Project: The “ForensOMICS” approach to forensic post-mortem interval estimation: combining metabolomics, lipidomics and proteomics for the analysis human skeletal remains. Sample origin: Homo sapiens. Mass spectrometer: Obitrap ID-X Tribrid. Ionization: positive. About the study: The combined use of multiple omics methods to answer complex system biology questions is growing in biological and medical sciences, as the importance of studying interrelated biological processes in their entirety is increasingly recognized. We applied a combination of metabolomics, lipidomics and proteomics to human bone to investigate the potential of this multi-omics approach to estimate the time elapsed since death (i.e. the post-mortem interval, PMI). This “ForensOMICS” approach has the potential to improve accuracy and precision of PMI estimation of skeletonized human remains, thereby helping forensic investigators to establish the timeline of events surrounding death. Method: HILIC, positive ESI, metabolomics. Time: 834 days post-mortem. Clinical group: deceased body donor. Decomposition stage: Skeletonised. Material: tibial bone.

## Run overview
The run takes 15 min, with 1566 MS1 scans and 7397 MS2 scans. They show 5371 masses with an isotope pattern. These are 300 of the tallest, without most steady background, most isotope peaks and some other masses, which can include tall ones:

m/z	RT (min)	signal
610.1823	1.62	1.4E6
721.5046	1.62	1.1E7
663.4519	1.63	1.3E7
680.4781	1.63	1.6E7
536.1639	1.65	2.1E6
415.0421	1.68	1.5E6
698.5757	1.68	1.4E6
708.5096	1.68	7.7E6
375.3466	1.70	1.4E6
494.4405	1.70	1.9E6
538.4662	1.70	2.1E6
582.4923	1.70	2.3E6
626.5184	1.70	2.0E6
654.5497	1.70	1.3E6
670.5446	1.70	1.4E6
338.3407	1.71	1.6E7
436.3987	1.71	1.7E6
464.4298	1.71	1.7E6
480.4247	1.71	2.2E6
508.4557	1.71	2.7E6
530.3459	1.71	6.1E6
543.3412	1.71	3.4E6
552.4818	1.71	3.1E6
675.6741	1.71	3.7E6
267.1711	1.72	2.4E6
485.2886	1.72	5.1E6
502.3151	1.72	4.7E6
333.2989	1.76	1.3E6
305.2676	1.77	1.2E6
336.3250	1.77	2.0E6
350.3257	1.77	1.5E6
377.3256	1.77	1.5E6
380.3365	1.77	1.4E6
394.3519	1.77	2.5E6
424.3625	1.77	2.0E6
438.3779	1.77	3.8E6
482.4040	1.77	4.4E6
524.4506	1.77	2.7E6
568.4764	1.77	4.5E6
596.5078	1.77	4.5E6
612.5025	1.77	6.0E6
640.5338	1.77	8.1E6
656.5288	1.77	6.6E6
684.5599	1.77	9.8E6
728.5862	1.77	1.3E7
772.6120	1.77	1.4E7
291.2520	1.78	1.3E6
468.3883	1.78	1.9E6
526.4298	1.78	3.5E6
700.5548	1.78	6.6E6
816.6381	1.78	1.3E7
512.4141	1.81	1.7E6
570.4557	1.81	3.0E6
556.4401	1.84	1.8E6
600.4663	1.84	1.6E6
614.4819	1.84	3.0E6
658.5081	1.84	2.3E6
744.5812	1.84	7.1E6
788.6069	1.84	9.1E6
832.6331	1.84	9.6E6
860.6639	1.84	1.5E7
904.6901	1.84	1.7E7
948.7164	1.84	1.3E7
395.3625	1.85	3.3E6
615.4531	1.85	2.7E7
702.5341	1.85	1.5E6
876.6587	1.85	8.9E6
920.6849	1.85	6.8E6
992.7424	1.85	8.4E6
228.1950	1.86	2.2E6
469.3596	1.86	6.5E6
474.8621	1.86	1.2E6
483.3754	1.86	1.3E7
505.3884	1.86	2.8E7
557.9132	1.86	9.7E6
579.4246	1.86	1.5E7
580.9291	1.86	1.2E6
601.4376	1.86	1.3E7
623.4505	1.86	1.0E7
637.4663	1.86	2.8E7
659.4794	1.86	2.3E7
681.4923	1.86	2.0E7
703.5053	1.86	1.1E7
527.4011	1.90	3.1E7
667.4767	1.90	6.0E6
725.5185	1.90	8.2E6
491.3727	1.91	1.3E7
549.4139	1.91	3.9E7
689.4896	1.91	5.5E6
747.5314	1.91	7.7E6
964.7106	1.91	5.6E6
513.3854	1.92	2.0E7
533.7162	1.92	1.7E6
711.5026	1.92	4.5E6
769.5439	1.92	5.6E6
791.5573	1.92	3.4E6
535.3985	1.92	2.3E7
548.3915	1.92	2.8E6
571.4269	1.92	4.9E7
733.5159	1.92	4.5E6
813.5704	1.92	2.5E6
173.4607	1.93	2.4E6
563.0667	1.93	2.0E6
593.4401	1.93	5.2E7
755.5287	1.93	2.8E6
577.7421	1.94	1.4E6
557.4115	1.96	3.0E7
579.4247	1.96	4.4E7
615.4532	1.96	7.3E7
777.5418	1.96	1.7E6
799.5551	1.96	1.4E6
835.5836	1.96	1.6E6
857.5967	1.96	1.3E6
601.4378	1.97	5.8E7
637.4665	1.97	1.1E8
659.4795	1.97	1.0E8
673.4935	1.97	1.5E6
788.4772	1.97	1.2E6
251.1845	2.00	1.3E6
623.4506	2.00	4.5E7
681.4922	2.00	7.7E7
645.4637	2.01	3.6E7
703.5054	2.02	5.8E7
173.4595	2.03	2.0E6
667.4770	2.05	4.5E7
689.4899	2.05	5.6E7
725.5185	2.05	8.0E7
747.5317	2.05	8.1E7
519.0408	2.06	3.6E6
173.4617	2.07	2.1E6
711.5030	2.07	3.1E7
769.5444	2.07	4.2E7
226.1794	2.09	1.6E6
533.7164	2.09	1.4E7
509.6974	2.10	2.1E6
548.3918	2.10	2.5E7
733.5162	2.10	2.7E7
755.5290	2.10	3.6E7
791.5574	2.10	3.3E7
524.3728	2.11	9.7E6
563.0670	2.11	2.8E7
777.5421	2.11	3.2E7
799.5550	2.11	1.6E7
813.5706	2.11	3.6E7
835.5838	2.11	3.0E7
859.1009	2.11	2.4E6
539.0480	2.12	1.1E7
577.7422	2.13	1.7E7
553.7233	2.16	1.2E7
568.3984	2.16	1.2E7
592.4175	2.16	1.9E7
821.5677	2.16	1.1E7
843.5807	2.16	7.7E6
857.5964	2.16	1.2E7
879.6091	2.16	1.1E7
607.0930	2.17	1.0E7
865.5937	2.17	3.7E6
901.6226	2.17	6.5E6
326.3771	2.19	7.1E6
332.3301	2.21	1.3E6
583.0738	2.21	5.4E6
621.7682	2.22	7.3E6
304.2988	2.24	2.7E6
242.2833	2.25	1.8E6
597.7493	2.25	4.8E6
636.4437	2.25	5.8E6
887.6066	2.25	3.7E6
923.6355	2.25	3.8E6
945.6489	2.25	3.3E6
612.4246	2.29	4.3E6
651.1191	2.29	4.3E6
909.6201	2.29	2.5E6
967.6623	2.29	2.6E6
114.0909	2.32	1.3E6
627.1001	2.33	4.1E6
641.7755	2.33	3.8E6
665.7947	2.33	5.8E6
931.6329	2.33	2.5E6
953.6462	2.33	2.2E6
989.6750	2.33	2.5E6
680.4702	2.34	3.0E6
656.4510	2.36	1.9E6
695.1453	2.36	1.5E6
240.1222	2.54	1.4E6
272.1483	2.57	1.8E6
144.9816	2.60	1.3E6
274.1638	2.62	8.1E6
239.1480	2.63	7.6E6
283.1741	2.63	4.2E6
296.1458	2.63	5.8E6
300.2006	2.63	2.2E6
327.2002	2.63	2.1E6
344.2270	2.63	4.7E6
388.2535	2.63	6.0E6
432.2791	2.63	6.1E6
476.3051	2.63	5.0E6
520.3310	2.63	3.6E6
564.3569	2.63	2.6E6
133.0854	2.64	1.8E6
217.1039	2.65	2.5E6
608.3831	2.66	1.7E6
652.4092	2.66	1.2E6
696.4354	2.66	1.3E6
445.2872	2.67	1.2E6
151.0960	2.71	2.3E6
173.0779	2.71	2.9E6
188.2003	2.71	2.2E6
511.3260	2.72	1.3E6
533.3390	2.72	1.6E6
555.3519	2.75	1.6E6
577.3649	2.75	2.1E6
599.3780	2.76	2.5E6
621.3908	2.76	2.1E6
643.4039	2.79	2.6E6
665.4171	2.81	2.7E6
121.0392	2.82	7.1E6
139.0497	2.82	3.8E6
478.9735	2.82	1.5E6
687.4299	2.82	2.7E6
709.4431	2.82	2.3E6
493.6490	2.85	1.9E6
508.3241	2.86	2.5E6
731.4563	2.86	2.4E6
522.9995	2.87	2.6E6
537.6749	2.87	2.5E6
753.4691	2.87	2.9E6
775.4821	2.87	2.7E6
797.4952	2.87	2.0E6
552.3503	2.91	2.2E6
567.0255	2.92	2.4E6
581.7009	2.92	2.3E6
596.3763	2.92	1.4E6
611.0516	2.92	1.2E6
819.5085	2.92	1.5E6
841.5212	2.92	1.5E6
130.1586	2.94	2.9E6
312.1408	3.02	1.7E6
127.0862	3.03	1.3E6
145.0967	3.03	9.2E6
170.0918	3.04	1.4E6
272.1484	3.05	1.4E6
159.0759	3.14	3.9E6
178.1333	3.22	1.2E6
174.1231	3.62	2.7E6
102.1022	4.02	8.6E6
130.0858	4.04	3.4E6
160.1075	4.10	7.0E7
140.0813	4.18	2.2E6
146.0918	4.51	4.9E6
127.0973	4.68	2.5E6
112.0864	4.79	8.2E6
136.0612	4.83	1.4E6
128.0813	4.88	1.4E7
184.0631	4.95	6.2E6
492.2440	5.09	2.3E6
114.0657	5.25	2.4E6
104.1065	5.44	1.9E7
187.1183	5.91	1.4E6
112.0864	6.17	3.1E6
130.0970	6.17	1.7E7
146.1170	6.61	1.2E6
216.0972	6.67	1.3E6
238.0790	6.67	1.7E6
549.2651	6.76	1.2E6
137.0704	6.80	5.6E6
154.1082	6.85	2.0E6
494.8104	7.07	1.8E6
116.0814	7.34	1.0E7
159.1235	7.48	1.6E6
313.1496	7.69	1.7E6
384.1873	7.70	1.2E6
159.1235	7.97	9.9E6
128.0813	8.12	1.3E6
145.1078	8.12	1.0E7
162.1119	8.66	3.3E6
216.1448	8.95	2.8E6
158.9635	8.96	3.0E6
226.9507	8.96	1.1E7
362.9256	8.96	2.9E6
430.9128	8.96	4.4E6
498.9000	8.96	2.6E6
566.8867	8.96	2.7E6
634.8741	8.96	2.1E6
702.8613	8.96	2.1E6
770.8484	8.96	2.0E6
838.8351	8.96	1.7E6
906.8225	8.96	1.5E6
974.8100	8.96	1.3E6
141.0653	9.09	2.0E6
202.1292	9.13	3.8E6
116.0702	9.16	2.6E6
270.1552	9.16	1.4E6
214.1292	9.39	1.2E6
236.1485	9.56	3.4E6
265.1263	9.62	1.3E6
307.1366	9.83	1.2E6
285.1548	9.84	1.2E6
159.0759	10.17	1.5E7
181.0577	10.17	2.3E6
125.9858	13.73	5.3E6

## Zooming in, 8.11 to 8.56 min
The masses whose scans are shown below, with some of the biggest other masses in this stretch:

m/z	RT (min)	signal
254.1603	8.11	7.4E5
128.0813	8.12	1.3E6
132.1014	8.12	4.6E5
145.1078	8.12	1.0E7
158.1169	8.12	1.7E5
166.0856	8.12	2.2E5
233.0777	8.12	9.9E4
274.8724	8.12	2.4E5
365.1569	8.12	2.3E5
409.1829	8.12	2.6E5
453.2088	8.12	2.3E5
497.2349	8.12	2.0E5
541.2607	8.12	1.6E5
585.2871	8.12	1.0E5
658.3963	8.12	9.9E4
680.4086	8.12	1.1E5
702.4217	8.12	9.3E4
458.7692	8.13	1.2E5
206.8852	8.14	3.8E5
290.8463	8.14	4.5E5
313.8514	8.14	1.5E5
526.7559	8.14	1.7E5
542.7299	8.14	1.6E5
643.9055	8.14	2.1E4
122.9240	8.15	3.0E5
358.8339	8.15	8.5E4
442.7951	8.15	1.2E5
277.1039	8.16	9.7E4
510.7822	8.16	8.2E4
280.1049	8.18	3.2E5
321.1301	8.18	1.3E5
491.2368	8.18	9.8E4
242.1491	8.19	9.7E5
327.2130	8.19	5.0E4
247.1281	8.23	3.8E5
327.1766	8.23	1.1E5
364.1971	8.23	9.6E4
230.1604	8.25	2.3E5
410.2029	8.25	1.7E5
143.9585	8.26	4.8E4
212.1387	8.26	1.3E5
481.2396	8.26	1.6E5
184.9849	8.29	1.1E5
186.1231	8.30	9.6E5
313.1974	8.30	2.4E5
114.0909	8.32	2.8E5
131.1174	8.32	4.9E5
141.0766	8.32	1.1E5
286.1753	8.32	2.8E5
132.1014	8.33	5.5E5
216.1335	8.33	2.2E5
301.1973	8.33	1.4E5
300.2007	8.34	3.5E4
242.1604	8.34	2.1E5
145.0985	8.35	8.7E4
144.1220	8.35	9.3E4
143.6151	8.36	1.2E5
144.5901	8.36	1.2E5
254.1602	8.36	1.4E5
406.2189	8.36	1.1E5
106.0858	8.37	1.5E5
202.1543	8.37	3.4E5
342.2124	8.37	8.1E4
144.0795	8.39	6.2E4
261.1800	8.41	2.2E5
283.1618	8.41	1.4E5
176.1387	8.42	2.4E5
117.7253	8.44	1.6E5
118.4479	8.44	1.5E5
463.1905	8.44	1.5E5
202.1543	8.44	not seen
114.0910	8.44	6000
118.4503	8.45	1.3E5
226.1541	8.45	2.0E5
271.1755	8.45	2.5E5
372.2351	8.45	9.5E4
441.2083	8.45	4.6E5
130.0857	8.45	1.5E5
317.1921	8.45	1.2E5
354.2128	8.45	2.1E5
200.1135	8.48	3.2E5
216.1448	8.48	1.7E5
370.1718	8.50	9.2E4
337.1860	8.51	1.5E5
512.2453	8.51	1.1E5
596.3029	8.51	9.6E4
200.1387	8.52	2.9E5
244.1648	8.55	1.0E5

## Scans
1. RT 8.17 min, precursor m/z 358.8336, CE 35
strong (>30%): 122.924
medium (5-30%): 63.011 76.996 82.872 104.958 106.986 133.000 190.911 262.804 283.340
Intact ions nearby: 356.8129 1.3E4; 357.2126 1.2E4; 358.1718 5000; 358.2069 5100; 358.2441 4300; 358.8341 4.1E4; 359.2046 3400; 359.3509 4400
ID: Likely inorganic or metal-containing ion. Confidence 0.65.

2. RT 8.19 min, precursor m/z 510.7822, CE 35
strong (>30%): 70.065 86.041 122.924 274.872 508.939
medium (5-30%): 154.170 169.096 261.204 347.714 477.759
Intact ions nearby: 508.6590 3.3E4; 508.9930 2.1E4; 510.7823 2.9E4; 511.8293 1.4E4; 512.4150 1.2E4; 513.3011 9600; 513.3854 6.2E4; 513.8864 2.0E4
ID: Likely inorganic or metal-containing ion. This scan alone may not settle the call. Confidence 0.78.

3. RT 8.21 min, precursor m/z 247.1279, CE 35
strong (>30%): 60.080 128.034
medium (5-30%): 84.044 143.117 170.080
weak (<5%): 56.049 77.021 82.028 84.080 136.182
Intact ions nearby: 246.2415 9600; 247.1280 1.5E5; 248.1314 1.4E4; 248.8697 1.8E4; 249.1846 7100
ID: Tentative composition C10H19N2O5+. Confidence 0.80.
Peaks:
  60.080 C3H10N+
  84.044 C4H6NO+
  128.034 C5H6NO3+
  143.117 C7H15N2O+
  170.080 C8H12NO3+ loss of C2H7NO2

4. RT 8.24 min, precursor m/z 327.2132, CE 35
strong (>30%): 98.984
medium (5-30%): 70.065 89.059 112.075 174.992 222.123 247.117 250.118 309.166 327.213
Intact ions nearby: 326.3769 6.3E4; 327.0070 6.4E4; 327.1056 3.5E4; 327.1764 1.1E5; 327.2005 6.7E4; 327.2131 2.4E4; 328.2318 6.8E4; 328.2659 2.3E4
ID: No confident match or formula. The spectrum may be mixed.

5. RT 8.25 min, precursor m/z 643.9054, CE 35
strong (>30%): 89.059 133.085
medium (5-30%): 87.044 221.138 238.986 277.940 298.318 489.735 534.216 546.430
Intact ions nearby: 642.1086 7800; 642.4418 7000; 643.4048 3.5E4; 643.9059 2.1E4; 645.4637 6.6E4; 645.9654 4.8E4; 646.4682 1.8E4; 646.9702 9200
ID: Not annotated. The spectrum may be mixed.

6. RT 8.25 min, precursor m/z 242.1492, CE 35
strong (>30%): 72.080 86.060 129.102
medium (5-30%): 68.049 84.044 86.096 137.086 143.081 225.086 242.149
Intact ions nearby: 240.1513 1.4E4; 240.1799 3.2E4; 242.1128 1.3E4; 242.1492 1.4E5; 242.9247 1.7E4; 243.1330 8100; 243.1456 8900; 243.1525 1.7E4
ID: The ion is C11H20N3O3+. Confidence 1.00. Likely class: Carboxylic acids and derivatives.
Peaks:
  68.049 C4H6N+
  72.080 C4H10N+
  84.044 C4H6NO+
  86.060 C4H8NO+
  86.096 C5H12N+
  129.102 C6H13N2O+
  143.081 C6H11N2O2+ loss of C5H9NO
  242.149 C11H20N3O3+ (precursor)

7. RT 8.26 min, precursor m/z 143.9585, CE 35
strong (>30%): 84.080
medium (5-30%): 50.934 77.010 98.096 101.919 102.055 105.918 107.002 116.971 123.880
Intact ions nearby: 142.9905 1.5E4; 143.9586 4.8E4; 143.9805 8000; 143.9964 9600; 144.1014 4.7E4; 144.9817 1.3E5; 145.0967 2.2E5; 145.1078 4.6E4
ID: Not annotated. The spectrum may be mixed.

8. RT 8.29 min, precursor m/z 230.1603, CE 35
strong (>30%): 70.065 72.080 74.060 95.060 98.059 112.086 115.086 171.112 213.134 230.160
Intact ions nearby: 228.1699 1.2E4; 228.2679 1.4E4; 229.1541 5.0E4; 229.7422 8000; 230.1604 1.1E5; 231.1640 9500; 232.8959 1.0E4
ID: C9H20N5O2+; most likely C9H19N5O2 as [M+H]+. No structure assigned. Confidence 0.98. Likely class: Carboxylic acids and derivatives.
Peaks:
  70.065 C4H8N+
  72.080 C4H10N+
  74.060 C3H8NO+
  95.060 C5H7N2+
  98.059 C5H8NO+
  112.086 C5H10N3+
  115.086 C5H11N2O+
  171.112 C8H15N2O2+ loss of CH5N3
  213.134 C9H17N4O2+ loss of NH3
  230.160 C9H20N5O2+ (precursor)
Possible structures for C9H19N5O2 [M+H]+ (probability):
  2-amino-5-(diaminomethylideneamino)-N-propanoylpentanamide, CCC(=O)NC(=O)C(N)CCCN=C(N)N, p=0.30
  CCC(=O)NC(CCCN=C(N)N)C(N)=O (in silico), p=0.07
  CC(=O)CNC(=O)C(N)CCCN=C(N)N, p=0.03
  other, p=0.60

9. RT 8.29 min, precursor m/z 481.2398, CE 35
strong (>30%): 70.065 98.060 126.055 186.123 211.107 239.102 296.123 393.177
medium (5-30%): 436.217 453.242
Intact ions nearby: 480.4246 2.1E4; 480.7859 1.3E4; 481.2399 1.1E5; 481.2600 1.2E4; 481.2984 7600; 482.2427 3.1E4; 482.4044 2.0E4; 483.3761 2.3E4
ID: C21H33N6O7+; most likely C21H32N6O7 as [M+H]+. No structure assigned. Confidence 0.90.
Peaks:
  70.065 C4H8N+
  98.060 C5H8NO+
  126.055 C6H8NO2+
  186.123 C8H16N3O2+
  211.107 C10H15N2O3+
  296.123 C13H18N3O5+
  436.217 C20H30N5O6+ loss of CH3NO
Possible structures for C21H32N6O7 [M+H]+ (probability):
  CC(NC(=O)C1CCCN1C(=O)CNC(=O)C1CC(O)CN1C(=O)C1CCCN1C=O)C(N)=O (in silico), p=0.22
  other, p=0.78

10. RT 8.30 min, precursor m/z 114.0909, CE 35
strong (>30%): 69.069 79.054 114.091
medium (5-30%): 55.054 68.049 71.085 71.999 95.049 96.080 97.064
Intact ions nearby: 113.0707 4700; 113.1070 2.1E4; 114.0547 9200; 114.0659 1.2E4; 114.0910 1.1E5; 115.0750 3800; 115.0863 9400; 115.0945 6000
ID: The ion is C6H12NO+. Confidence 1.00.
Peaks:
  55.054 C4H7+ loss of C2H5NO
  68.049 C4H6N+ loss of C2H6O
  69.069 C5H9+ loss of CH3NO
  71.085 C5H11+ loss of HNCO
  79.054 C6H7+ loss of H2O + NH3
  96.080 C6H10N+ loss of H2O
  97.064 C6H9O+ loss of NH3
  114.091 C6H12NO+ (precursor)

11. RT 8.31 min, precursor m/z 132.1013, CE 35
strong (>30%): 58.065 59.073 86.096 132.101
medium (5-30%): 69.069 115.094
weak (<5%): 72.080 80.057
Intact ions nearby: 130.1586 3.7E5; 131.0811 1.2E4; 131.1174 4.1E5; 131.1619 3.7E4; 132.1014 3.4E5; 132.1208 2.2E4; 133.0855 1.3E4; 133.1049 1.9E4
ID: The ion is C6H14NO2+. Confidence 1.00.
Peaks:
  58.065 C3H8N+ loss of C3H6O2
  69.069 C5H9+ loss of CH5NO2
  86.096 C5H12N+ loss of CH2O2
  132.101 C6H14NO2+ (precursor)
Possible structures for C6H13NO2 [M+H]+ (probability):
  Alanine betaine, CC(C(=O)[O-])[N+](C)(C)C, p=0.27
  other, p=0.73

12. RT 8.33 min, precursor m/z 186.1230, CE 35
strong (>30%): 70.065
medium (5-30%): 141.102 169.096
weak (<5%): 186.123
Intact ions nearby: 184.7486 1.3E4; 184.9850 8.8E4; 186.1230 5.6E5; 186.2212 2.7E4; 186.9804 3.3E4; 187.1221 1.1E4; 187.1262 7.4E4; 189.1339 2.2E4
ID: C8H16N3O2+; most likely C8H15N3O2 as [M+H]+. No structure assigned. Confidence 0.99. Likely class: Carboxylic acids and derivatives.
Peaks:
  70.065 C4H8N+
  141.102 C7H13N2O+ loss of CH3NO
  169.096 C8H13N2O2+ loss of NH3
  186.123 C8H16N3O2+ (precursor)
Possible structures for C8H15N3O2 [M+H]+ (probability):
  N-[(2S)-1-amino-1-oxopropan-2-yl]pyrrolidine-2-carboxamide, CC(NC(=O)C1CCCN1)C(N)=O, p=0.32
  other, p=0.68

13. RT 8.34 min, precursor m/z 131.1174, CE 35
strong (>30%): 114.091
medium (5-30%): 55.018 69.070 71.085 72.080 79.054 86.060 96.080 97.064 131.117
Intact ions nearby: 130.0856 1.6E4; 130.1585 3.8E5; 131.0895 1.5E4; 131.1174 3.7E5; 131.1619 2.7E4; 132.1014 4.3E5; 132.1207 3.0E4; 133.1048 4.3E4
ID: [M+H]+ of C6H14N2O; best candidate, uncertain: epsilon-aminocaproamide, NCCCCCC(N)=O. Confidence 0.56.
Peaks:
  55.018 C3H3O+
  69.070 C5H9+ loss of CH6N2O
  71.085 C5H11+ loss of CH4N2O
  72.080 C4H10N+ loss of C2H5NO
  86.060 C4H8NO+ loss of C2H7N
  96.080 C6H10N+ loss of H2O + NH3
  114.091 C6H12NO+ loss of NH3
  131.117 C6H15N2O+ (precursor)
Possible structures for C6H14N2O [M+H]+ (probability):
  epsilon-aminocaproamide, NCCCCCC(N)=O, p=0.56
  other, p=0.44

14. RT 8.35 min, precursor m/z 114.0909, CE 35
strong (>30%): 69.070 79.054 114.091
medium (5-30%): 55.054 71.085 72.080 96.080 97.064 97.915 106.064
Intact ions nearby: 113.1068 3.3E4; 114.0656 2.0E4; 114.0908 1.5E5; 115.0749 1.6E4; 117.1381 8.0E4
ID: Appears at about the same time as scan 13, and the two masses fit one molecule, C6H14N2O, as [M+H]+ there and [M+H-NH3]+ here. The ion is then C6H12NO+.
Peaks:
  55.054 C4H7+ loss of C2H5NO
  69.070 C5H9+ loss of CH3NO
  71.085 C5H11+ loss of HNCO
  72.080 C4H10N+ loss of C2H2O
  79.054 C6H7+ loss of H2O + NH3
  96.080 C6H10N+ loss of H2O
  97.064 C6H9O+ loss of NH3
  114.091 C6H12NO+ (precursor)

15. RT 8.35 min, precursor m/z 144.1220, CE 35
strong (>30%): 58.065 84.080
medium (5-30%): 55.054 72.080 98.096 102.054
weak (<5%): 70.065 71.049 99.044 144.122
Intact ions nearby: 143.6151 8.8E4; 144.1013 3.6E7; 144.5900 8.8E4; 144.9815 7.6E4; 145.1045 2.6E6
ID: No annotation. The spectrum may be mixed.

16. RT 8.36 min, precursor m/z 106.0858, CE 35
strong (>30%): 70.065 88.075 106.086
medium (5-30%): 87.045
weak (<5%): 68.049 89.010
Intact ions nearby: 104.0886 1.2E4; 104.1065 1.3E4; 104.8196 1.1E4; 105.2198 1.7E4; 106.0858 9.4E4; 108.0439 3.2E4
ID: Likely Diethanolamine, OCCNCCO (C4H11NO2, [M+H]+). Confidence 0.87. Likely class: Organonitrogen compounds.
Peaks:
  70.065 C4H8N+ loss of 2 H2O
  88.075 C4H10NO+ loss of H2O
  106.086 C4H12NO2+ (precursor)
Possible structures for C4H11NO2 [M+H]+ (probability):
  Diethanolamine, OCCNCCO, p=0.87
  other, p=0.13

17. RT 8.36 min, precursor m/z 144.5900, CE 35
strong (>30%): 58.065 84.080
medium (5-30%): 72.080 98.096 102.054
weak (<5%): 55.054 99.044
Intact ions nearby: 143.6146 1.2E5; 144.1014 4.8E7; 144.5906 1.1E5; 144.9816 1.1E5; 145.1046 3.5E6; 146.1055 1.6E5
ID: Unknown. The spectrum may be mixed.

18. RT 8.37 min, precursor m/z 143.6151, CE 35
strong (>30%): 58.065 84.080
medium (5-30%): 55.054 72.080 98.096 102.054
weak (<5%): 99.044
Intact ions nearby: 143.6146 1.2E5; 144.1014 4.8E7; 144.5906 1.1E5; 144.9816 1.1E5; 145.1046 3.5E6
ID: Unknown. The spectrum may be mixed.

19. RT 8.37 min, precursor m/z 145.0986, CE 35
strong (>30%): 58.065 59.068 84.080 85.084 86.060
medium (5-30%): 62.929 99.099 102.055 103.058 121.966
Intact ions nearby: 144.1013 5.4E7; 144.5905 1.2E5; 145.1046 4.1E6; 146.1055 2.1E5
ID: Unknown. The spectrum may be mixed.

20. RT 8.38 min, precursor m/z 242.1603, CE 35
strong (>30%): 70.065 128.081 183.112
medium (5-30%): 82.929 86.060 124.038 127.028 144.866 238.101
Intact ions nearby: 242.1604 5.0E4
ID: C10H20N5O2+; most likely C10H19N5O2 as [M+H]+. No structure assigned. Confidence 0.96. Likely class: Carboxylic acids and derivatives.
Peaks:
  70.065 C4H8N+
  86.060 C4H8NO+
  124.038 C6H6NO2+
  128.081 C5H10N3O+
  183.112 C9H15N2O2+ loss of CH5N3
Possible structures for C10H19N5O2 [M+H]+ (probability):
  NC(=O)C1CCCN1C(=O)CCCN=C(N)N (in silico), p=0.15
  NC(N)=NCCCC(=O)NC(=O)C1CCCN1 (in silico), p=0.04
  NC(N)=NCCCC(=O)NC1CCCNC1=O (in silico), p=0.03
  other, p=0.78

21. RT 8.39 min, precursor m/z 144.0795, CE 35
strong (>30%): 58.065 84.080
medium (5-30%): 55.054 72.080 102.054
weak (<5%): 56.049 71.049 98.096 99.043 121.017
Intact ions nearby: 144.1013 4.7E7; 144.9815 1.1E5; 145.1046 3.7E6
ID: No annotation. The spectrum may be mixed.

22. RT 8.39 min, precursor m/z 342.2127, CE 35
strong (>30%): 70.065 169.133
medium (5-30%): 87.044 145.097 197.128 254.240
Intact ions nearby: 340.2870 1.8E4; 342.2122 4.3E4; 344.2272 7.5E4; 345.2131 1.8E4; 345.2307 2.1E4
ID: C15H28N5O4+; most likely C15H27N5O4 as [M+H]+. No structure assigned. Confidence 0.96.
Peaks:
  70.065 C4H8N+
  87.044 C4H7O2+
  169.133 C9H17N2O+
  197.128 C10H17N2O2+
Possible structures for C15H27N5O4 [M+H]+ (probability):
  CC(NC(=O)CNC(=O)C(NC(=O)C1CCCN1)C(C)C)C(N)=O (in silico), p=0.14
  other, p=0.86

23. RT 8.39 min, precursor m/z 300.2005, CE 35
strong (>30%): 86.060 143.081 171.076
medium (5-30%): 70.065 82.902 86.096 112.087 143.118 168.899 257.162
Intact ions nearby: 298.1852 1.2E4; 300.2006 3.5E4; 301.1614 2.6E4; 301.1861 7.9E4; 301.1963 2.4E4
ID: No annotation.

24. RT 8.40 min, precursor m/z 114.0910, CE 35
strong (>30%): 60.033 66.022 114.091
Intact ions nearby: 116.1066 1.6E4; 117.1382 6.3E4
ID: The ion is C6H12NO+. This scan alone may not settle the call.

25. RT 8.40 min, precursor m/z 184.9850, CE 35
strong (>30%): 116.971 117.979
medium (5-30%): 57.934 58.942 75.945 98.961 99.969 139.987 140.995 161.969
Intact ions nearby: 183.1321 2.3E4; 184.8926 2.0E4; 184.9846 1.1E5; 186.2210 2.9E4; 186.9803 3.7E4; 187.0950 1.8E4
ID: Likely inorganic or metal-containing ion. Confidence 0.80.

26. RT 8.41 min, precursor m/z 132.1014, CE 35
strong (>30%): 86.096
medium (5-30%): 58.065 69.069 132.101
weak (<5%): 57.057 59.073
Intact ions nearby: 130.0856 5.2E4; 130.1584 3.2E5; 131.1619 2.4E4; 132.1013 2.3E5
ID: [M+H]+ of C6H13NO2; a weak lead is Isoleucine, CCC(C)C(N)C(=O)O or something close to it. Confidence 0.52.
Peaks:
  58.065 C3H8N+ loss of C3H6O2
  69.069 C5H9+ loss of CH5NO2
  86.096 C5H12N+ loss of CH2O2
  132.101 C6H14NO2+ (precursor)

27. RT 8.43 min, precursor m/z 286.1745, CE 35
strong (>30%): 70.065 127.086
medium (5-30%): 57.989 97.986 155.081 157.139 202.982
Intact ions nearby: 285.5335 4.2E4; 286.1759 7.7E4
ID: C13H24N3O4+; most likely C13H23N3O4 as [M+H]+. No structure assigned. Confidence 0.98. Likely class: Polypeptides.
Peaks:
  70.065 C4H8N+
  97.986 C3NO3+
  127.086 C6H11N2O+
  155.081 C7H11N2O2+

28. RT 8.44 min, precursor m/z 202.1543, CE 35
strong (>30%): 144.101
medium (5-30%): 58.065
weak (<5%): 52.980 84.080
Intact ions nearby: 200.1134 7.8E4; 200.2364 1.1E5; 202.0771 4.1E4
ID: The ion is C9H20N3O2+. Confidence 0.97.
Peaks:
  58.065 C3H8N+
  144.101 C7H14NO2+ loss of C2H6N2

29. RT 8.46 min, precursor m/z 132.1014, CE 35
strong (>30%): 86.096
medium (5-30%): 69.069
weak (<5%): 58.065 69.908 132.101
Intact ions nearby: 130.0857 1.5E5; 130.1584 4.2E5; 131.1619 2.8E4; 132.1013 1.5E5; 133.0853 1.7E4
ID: C6H14NO2+; most likely C6H13NO2 as [M+H]+. No structure assigned. Confidence 0.99.
Peaks:
  69.069 C5H9+ loss of CH5NO2
  86.096 C5H12N+ loss of CH2O2
  132.101 C6H14NO2+ (precursor)
Possible structures for C6H13NO2 [M+H]+ (probability):
  Isoleucine, CCC(C)C(N)C(=O)O, p=0.36
  other, p=0.64

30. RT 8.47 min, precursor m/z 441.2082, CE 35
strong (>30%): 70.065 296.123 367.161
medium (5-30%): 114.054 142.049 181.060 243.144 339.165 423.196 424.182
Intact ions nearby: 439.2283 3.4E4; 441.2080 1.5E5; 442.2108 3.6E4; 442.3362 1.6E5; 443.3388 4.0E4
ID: Tentative composition C18H29N6O7+. Another ion of the same compound would help confirm this. Confidence 0.55.
Peaks:
  70.065 C4H8N+
  114.054 C5H8NO2+
  142.049 C6H8NO3+
  181.060 C8H9N2O3+
  243.144 C10H19N4O3+
  296.123 C13H18N3O5+
  339.165 C15H23N4O5+
  423.196 C18H27N6O6+ loss of H2O

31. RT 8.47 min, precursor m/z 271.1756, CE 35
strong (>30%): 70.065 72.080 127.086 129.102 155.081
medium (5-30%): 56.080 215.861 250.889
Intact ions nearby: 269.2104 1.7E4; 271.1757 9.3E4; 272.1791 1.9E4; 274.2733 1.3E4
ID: C12H23N4O3+; most likely C12H22N4O3 as [M+H]+. No structure assigned. Confidence 0.88.
Peaks:
  70.065 C4H8N+
  72.080 C4H10N+
  127.086 C6H11N2O+
  129.102 C6H13N2O+
  155.081 C7H11N2O2+
Possible structures for C12H22N4O3 [M+H]+ (probability):
  CC(C)C(NC(=O)CNC(=O)C1CCCN1)C(N)=O (in silico), p=0.09
  CC(C)C(NC(=O)C1CCCN1C(=O)CN)C(N)=O (in silico), p=0.06
  other, p=0.85

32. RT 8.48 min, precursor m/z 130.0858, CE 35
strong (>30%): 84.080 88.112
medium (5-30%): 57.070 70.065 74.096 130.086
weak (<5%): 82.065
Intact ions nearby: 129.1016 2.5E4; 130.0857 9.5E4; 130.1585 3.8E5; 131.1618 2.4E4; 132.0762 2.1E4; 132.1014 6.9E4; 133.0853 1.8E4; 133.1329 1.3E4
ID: C6H12NO2+; most likely C6H11NO2 as [M+H]+. No structure assigned. Confidence 0.94.
Peaks:
  57.070 C4H9+ loss of C2H3NO2
  70.065 C4H8N+ loss of C2H4O2
  74.096 C4H12N+ loss of C2O2
  84.080 C5H10N+ loss of CH2O2
  130.086 C6H12NO2+ (precursor)
Possible structures for C6H11NO2 [M+H]+ (probability):
  2-iminohexanoic acid, CCCCC(=N)C(=O)O, p=0.04
  2-imino-3-methylpentanoic acid, CCC(C)C(=N)C(=O)O, p=0.04
  Pipecolic acid, O=C(O)C1CCCCN1, p=0.03
  other, p=0.89

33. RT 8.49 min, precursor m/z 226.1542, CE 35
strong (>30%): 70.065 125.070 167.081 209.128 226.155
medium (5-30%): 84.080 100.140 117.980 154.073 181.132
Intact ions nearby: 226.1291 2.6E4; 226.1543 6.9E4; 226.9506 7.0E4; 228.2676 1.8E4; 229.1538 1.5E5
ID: C11H20N3O2+; most likely C11H19N3O2 as [M+H]+. No structure assigned. Confidence 0.80.
Peaks:
  70.065 C4H8N+
  84.080 C5H10N+
  125.070 C6H9N2O+
  154.073 C7H10N2O2+•
  167.081 C8H11N2O2+ loss of C3H9N
  181.132 C10H17N2O+ loss of CH3NO
  209.128 C11H17N2O2+ loss of NH3
  226.155 C11H20N3O2+ (precursor)

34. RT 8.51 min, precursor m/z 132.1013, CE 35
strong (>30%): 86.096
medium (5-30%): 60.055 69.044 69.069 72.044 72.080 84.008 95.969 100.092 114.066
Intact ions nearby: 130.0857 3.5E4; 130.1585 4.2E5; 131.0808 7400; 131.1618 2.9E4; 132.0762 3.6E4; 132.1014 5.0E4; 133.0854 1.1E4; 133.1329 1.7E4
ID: C6H14NO2+; most likely C6H13NO2 as [M+H]+. No structure assigned. Confidence 0.84. Likely class: Carboxylic acids and derivatives. This scan alone may not settle the call.
Peaks:
  69.069 C5H9+ loss of CH5NO2
  72.044 C3H6NO+ loss of C3H8O
  72.080 C4H10N+ loss of C2H4O2
  86.096 C5H12N+ loss of CH2O2
Possible structures for C6H13NO2 [M+H]+ (probability):
  Leucine, CC(C)CC(N)C(=O)O, p=0.33
  Isoleucine, CCC(C)C(N)C(=O)O, p=0.08
  Norleucine, CCCCC(N)C(=O)O, p=0.06
  other, p=0.53

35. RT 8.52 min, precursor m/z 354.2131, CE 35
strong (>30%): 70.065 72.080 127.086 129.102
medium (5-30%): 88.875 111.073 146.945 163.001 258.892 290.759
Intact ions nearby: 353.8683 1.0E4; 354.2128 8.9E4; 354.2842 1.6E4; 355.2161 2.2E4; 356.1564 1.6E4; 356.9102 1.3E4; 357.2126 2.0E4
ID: C16H28N5O4+; most likely C16H27N5O4 as [M+H]+. No structure assigned. This scan alone may not settle the call. Confidence 0.88.
Peaks:
  70.065 C4H8N+
  72.080 C4H10N+
  127.086 C6H11N2O+
  129.102 C6H13N2O+
Possible structures for C16H27N5O4 [M+H]+ (probability):
  CC(NC(=O)C1CCCN1C(=O)CN)C(=O)NCC(=O)N1CCCC1 (in silico), p=0.07
  CNC(=O)C1CCCN1C(=O)C(C)NC(=O)C1CCCN1C(=O)CN (in silico), p=0.03
  other, p=0.90

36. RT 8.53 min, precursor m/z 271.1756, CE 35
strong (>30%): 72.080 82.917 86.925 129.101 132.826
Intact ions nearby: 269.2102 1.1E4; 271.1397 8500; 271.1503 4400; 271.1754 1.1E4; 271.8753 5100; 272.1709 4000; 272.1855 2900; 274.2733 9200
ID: C12H23N4O3+; most likely C12H22N4O3 as [M+H]+. No structure assigned. This scan alone may not settle the call. Confidence 0.82. The spectrum may be mixed.
Peaks:
  72.080 C4H10N+
  129.101 C6H13N2O+
Possible structures for C12H22N4O3 [M+H]+ (probability):
  CC(C)C(NC(=O)CNC(=O)C1CCCN1)C(N)=O (in silico), p=0.07
  CC(C)C(NC(=O)C1CCCN1C(=O)CN)C(N)=O (in silico), p=0.05
  other, p=0.88

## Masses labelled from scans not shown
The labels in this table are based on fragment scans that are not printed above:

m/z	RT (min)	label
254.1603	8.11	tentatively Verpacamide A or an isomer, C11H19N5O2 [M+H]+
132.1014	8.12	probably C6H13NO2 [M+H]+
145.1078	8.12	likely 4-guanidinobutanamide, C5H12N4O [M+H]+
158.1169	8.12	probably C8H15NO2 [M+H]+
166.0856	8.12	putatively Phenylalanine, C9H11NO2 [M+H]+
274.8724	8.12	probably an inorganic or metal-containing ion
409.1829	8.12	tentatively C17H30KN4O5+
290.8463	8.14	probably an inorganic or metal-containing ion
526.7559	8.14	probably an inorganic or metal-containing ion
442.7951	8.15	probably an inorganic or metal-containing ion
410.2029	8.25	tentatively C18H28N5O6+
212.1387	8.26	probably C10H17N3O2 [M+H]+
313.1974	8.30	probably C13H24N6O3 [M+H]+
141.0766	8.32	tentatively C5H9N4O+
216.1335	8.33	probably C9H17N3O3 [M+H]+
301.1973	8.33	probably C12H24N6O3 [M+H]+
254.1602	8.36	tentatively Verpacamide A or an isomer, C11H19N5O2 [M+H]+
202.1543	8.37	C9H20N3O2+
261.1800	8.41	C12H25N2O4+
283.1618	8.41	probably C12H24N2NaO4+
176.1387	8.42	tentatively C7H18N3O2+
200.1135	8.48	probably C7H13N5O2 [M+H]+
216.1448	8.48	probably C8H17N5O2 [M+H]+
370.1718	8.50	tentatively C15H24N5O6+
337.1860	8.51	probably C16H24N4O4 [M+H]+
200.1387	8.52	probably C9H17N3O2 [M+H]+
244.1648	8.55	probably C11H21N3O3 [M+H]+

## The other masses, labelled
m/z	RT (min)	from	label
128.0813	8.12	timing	probably [M+H-NH3]+ of the molecule that gives 145.1078 (likely 4-guanidinobutanamide)
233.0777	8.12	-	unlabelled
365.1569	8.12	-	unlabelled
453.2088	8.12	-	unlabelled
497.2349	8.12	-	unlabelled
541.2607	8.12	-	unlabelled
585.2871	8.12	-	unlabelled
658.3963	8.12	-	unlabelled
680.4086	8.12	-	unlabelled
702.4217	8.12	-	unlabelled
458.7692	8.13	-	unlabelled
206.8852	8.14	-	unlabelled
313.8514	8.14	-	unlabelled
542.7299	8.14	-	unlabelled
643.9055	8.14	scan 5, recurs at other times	unlabelled (perhaps background, or a peak's tail)
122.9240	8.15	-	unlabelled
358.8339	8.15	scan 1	probably an inorganic or metal-containing ion
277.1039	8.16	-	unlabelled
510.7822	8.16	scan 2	probably an inorganic or metal-containing ion
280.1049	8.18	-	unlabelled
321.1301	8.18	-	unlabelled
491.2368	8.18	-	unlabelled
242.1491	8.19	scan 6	C11H20N3O3+
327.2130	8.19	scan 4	unlabelled
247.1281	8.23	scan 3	tentatively C10H19N2O5+
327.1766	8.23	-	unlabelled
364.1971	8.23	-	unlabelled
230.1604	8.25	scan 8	probably C9H19N5O2 [M+H]+
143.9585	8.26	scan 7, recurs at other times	unlabelled (perhaps background, or a peak's tail)
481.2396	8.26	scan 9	probably C21H32N6O7 [M+H]+
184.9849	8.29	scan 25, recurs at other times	probably an inorganic or metal-containing ion (perhaps background, or a peak's tail)
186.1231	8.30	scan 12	probably C8H15N3O2 [M+H]+
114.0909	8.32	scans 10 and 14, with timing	probably [M+H-NH3]+ of the molecule that gives 131.1174 (tentatively epsilon-aminocaproamide)
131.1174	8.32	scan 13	tentatively epsilon-aminocaproamide, C6H14N2O [M+H]+
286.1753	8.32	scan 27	probably C13H23N3O4 [M+H]+
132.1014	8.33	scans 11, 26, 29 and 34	tentatively Isoleucine or an isomer, C6H13NO2 [M+H]+
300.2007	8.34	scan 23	unlabelled
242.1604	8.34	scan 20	probably C10H19N5O2 [M+H]+
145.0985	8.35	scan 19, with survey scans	probably an isotope peak of 144.1014
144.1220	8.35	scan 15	unlabelled
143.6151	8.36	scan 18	unlabelled
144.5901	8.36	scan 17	unlabelled
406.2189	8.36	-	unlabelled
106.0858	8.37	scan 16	likely Diethanolamine, C4H11NO2 [M+H]+, usually a lab contaminant
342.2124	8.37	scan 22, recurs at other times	probably C15H27N5O4 [M+H]+ (perhaps background, or a peak's tail)
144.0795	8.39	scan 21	unlabelled
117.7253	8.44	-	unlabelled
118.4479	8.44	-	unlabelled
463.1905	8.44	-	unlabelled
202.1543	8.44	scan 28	C9H20N3O2+ (not in the survey scan, so doubtful)
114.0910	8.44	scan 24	probably C6H12NO+
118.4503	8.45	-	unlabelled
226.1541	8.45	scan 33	probably C11H19N3O2 [M+H]+
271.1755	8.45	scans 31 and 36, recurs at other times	probably C12H22N4O3 [M+H]+ (perhaps background, or a peak's tail)
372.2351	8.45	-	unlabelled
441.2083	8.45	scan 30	tentatively C18H29N6O7+
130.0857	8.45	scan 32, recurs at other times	probably C6H11NO2 [M+H]+ (perhaps background, or a peak's tail)
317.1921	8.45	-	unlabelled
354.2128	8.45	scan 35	probably C16H27N5O4 [M+H]+
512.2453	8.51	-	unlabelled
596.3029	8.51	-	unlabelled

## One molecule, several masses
- At 8.12 min, 2 masses probably come from one molecule, likely 4-guanidinobutanamide (C5H12N4O): 145.1078 [M+H]+ and 128.0813 [M+H-NH3]+.
- At 8.32 min, 2 masses probably come from one molecule, tentatively epsilon-aminocaproamide (C6H14N2O): 131.1174 [M+H]+ and 114.0909 [M+H-NH3]+.